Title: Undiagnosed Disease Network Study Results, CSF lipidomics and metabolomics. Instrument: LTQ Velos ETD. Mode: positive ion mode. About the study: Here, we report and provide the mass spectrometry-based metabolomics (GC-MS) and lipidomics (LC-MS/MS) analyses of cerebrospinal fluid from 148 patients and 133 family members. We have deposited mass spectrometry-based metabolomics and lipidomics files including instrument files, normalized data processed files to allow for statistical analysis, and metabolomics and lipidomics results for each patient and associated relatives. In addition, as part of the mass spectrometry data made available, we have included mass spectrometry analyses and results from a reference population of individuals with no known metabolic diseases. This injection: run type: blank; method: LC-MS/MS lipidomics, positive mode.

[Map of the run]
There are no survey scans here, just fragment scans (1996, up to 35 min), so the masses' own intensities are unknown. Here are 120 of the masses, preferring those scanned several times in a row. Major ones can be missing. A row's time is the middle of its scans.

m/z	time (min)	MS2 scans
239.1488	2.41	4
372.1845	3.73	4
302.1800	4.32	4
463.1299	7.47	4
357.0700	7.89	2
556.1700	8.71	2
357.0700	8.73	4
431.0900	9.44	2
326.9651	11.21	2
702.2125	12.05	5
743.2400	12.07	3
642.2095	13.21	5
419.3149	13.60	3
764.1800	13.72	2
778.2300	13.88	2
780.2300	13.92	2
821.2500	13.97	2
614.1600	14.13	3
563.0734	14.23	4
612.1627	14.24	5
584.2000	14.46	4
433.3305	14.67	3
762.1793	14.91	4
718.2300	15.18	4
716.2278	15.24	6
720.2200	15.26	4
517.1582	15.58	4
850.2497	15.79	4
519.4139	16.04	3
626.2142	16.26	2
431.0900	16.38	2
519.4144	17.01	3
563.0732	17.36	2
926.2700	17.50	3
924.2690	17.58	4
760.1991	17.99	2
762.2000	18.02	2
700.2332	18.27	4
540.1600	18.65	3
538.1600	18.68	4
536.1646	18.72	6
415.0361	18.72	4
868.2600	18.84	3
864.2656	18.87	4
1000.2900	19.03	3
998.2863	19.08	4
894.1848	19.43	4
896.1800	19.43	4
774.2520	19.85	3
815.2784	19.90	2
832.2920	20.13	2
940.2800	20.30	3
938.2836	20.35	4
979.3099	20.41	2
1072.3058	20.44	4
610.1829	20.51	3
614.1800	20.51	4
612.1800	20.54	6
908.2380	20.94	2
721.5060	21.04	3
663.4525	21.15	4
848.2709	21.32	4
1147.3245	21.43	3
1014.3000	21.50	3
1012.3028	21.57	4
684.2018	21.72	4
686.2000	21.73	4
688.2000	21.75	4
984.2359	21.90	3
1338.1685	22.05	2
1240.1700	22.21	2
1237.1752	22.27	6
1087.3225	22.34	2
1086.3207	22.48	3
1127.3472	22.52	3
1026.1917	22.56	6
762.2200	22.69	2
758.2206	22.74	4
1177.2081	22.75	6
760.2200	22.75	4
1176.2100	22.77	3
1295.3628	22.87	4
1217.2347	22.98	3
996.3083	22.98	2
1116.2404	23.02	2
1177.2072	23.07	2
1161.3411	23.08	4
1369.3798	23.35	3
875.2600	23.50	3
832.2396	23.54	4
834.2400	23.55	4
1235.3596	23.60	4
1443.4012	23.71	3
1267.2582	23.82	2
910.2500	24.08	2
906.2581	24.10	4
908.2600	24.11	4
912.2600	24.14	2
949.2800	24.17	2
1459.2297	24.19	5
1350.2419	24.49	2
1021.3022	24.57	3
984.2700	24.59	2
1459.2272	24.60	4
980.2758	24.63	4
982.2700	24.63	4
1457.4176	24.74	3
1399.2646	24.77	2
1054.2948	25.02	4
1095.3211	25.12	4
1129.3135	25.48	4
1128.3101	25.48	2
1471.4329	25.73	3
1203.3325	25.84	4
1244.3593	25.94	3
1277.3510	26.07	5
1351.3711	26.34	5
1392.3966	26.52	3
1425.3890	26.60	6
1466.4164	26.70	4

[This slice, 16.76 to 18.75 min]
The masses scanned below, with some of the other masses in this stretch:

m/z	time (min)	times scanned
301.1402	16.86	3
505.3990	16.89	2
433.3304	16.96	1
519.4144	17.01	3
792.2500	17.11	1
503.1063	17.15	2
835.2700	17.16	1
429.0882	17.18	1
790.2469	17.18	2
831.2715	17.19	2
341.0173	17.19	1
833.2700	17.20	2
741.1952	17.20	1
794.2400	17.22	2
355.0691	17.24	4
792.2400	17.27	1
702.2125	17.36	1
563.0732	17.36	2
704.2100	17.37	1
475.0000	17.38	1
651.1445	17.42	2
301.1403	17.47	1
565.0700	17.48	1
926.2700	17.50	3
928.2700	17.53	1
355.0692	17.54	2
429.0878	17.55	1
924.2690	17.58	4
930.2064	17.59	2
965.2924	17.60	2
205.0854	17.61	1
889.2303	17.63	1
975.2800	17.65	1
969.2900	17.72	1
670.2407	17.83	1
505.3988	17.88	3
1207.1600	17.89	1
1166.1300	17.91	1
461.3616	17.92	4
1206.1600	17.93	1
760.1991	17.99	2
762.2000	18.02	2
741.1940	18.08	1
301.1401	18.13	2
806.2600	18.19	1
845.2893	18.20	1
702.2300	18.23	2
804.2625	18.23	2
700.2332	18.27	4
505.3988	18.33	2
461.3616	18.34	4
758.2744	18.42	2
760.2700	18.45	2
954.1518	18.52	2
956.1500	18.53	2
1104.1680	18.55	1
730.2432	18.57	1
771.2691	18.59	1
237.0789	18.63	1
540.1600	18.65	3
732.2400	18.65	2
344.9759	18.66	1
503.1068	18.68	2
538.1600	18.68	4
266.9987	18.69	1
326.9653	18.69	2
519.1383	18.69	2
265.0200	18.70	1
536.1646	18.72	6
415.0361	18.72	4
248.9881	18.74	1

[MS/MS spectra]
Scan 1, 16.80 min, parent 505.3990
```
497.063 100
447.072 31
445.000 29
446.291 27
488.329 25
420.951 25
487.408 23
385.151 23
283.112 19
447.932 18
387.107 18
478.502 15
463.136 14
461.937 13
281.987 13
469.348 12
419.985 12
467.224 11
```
Ion formula probably C30H53N2O4+. A better scan would help confirm this. Some main peaks are unassigned, so the spectrum may be mixed.

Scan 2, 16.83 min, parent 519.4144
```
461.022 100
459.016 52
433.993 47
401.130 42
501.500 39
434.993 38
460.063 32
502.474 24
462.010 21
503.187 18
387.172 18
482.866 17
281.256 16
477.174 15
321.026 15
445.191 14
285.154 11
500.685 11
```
Ion formula probably C31H55N2O4+. A better scan would help confirm this.

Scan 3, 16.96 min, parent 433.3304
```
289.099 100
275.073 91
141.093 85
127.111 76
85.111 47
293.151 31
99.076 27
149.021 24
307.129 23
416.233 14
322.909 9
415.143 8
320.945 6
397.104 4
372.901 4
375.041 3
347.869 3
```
Ion formula probably C27H45O4+. A better scan would help confirm this. Some main peaks are unassigned, so the spectrum may be mixed.

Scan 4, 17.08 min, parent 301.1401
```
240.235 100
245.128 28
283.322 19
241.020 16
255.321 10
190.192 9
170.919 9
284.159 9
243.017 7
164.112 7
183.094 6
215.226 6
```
Composition C16H22NaO4+; not identified further. Another ion of the same compound would help confirm this.

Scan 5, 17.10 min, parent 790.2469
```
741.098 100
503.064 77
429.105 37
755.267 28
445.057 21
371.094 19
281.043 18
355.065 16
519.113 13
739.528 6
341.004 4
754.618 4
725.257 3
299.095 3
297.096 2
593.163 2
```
Reads as siloxane background ion. A better scan would help confirm this. Confidence 0.93.

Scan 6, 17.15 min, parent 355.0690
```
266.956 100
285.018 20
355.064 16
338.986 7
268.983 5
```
Reads as siloxane background ion. A better scan would help confirm this. Confidence 0.93.

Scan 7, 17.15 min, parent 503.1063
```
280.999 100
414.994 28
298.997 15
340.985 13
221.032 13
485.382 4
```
Reads as siloxane background ion. A better scan would help confirm this. Confidence 0.93.

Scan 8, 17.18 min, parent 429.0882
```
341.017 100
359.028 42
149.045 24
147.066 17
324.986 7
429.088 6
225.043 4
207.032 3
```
Reads as siloxane background ion. Confidence 0.95.

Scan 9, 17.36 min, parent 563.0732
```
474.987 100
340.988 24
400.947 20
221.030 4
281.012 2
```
Reads as inorganic or metal-containing ion. Confidence 0.80.

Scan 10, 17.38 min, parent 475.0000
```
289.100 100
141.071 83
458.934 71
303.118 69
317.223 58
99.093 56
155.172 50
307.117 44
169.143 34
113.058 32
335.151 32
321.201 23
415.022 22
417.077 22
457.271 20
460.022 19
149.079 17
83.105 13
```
Small ions: 141.071 C11H9+, 99.093 C5H11N2+.

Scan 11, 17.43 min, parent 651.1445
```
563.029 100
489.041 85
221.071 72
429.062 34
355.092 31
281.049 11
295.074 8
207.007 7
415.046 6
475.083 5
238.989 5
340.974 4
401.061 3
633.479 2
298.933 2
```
Reads as siloxane background ion. A better scan would help confirm this. Confidence 0.93.

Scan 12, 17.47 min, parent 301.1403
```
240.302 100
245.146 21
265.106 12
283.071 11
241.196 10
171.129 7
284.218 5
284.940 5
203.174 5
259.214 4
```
Ion formula probably C16H22NaO4+. A better scan would help confirm this.

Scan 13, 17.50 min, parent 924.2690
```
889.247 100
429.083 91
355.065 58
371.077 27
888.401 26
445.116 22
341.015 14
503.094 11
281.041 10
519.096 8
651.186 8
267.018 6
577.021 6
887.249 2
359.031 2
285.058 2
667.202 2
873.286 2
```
Reads as siloxane background ion. A better scan would help confirm this. Confidence 0.93.

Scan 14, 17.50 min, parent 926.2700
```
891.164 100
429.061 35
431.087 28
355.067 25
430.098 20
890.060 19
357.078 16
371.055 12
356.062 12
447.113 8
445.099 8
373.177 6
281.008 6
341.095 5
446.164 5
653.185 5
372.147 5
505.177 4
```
Reads as siloxane background ion. A better scan would help confirm this. Confidence 0.93.

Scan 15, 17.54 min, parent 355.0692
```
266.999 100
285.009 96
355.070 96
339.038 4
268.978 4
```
Reads as siloxane background ion. Confidence 0.95.

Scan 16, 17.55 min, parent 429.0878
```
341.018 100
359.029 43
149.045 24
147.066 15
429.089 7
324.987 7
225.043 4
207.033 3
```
Reads as siloxane background ion. Confidence 0.95.

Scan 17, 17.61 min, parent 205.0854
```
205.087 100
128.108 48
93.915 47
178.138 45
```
Composition C12H13O3+; not identified further. A better scan would help confirm this.

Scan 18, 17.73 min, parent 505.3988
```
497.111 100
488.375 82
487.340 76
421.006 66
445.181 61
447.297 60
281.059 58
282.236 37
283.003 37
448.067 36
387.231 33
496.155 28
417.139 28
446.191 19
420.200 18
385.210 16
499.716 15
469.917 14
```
Ion formula probably C30H53N2O4+. A better scan would help confirm this. Some main peaks are unassigned, so the spectrum may be mixed.

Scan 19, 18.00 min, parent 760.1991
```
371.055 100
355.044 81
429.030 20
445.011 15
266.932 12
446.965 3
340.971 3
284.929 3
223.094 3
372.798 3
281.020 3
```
Reads as siloxane background ion. A better scan would help confirm this. Confidence 0.93.

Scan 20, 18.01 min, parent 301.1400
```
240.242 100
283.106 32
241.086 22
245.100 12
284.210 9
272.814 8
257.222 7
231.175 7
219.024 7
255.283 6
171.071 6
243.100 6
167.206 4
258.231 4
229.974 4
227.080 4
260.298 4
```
Composition C16H22NaO4+; not identified further. Another ion of the same compound would help confirm this.

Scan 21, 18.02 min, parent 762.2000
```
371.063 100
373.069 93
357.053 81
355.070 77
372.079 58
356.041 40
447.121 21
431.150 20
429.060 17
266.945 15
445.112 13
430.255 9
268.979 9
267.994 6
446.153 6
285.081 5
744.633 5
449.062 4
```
Reads as siloxane background ion. A better scan would help confirm this. Confidence 0.93.

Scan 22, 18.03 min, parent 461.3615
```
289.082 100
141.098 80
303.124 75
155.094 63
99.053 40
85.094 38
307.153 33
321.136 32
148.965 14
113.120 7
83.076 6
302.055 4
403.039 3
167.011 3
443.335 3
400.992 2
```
Composition C29H49O4+; not identified further. A better scan would help confirm this. Some main peaks are unassigned, so the spectrum may be mixed.

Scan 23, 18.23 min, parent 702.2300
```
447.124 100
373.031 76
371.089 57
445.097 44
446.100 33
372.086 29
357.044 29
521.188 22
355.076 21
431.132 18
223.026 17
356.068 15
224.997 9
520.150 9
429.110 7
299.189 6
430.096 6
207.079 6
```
Reads as siloxane background ion. A better scan would help confirm this. Confidence 0.93.

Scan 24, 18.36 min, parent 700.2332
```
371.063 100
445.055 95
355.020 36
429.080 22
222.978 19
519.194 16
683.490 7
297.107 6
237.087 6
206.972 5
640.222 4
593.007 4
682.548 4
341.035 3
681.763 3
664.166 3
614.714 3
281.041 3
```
Reads as siloxane background ion. A better scan would help confirm this. Confidence 0.93.

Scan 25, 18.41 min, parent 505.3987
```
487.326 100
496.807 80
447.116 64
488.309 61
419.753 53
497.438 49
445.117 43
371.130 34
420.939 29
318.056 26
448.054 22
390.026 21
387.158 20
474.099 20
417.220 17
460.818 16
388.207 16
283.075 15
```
Ion formula probably C30H53N2O4+. A better scan would help confirm this. Some main peaks are unassigned, so the spectrum may be mixed.

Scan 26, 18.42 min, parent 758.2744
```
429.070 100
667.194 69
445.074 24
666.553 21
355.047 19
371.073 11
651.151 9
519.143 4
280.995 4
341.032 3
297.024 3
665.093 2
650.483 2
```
Reads as siloxane background ion. A better scan would help confirm this. Confidence 0.93.

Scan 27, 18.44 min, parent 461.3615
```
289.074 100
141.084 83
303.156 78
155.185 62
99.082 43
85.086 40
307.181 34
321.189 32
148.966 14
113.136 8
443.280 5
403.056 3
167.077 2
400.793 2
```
Composition C29H49O4+; not identified further. A better scan would help confirm this. Some main peaks are unassigned, so the spectrum may be mixed.

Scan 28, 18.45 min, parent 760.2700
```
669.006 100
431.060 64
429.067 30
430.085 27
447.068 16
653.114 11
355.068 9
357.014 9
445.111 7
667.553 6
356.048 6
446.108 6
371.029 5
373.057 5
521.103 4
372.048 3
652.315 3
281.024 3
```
Reads as siloxane background ion. A better scan would help confirm this. Confidence 0.93.

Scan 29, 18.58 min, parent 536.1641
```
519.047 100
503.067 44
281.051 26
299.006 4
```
Reads as siloxane background ion. A better scan would help confirm this. Confidence 0.93.

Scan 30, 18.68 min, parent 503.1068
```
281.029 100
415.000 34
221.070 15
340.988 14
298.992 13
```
Reads as siloxane background ion. A better scan would help confirm this. Confidence 0.93.

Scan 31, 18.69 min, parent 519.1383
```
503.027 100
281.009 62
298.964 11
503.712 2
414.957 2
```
Reads as siloxane background ion. A better scan would help confirm this. Confidence 0.93.

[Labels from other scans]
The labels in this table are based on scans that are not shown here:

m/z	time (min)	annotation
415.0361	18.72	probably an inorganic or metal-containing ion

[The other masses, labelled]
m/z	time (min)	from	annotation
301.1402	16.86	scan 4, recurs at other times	probably C16H22NaO4+ (perhaps background, or a peak's tail)
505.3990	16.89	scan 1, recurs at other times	tentatively C30H53N2O4+ (the spectrum may be mixed) (perhaps background, or a peak's tail)
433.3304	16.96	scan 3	tentatively C27H45O4+ (the spectrum may be mixed)
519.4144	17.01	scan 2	tentatively C31H55N2O4+
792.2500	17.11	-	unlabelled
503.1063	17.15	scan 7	probably a siloxane background ion
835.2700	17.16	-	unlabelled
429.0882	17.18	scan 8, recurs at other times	probably a siloxane background ion (perhaps background, or a peak's tail)
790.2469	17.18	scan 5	probably a siloxane background ion
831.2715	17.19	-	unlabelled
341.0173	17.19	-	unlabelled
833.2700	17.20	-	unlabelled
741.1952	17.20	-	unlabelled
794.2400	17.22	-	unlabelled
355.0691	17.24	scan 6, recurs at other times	probably a siloxane background ion (perhaps background, or a peak's tail)
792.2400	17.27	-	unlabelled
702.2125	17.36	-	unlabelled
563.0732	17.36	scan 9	probably an inorganic or metal-containing ion
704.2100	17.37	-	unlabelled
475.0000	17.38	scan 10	unlabelled
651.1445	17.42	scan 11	probably a siloxane background ion
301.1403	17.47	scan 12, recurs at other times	tentatively C16H22NaO4+ (perhaps background, or a peak's tail)
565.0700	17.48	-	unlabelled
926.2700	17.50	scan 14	probably a siloxane background ion
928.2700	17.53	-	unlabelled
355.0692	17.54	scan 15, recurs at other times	probably a siloxane background ion (perhaps background, or a peak's tail)
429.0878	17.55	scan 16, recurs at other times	probably a siloxane background ion (perhaps background, or a peak's tail)
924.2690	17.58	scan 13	probably a siloxane background ion
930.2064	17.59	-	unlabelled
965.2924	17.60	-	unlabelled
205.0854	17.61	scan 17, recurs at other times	probably C12H13O3+ (perhaps background, or a peak's tail)
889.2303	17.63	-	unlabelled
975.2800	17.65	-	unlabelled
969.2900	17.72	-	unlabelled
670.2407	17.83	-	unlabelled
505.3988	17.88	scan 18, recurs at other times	tentatively C30H53N2O4+ (the spectrum may be mixed) (perhaps background, or a peak's tail)
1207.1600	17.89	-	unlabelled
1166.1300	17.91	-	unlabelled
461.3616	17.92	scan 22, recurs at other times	probably C29H49O4+ (the spectrum may be mixed) (perhaps background, or a peak's tail)
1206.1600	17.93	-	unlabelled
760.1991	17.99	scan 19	probably a siloxane background ion
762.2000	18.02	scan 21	probably a siloxane background ion
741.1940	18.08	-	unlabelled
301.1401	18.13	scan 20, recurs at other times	probably C16H22NaO4+ (perhaps background, or a peak's tail)
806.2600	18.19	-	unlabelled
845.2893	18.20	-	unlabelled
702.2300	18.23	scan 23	probably a siloxane background ion
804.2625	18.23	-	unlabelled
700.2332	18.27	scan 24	probably a siloxane background ion
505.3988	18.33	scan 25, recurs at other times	tentatively C30H53N2O4+ (the spectrum may be mixed) (perhaps background, or a peak's tail)
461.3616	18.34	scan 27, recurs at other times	probably C29H49O4+ (the spectrum may be mixed) (perhaps background, or a peak's tail)
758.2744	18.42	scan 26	probably a siloxane background ion
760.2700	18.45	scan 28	probably a siloxane background ion
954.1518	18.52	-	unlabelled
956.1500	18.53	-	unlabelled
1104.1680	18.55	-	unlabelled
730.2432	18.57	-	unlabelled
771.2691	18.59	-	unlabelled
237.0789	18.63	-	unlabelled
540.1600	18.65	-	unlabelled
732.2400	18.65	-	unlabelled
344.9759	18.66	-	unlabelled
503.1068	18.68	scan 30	probably a siloxane background ion
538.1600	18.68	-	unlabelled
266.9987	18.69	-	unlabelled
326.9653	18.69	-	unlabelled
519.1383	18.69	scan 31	probably a siloxane background ion
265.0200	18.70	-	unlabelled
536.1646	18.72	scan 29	probably a siloxane background ion
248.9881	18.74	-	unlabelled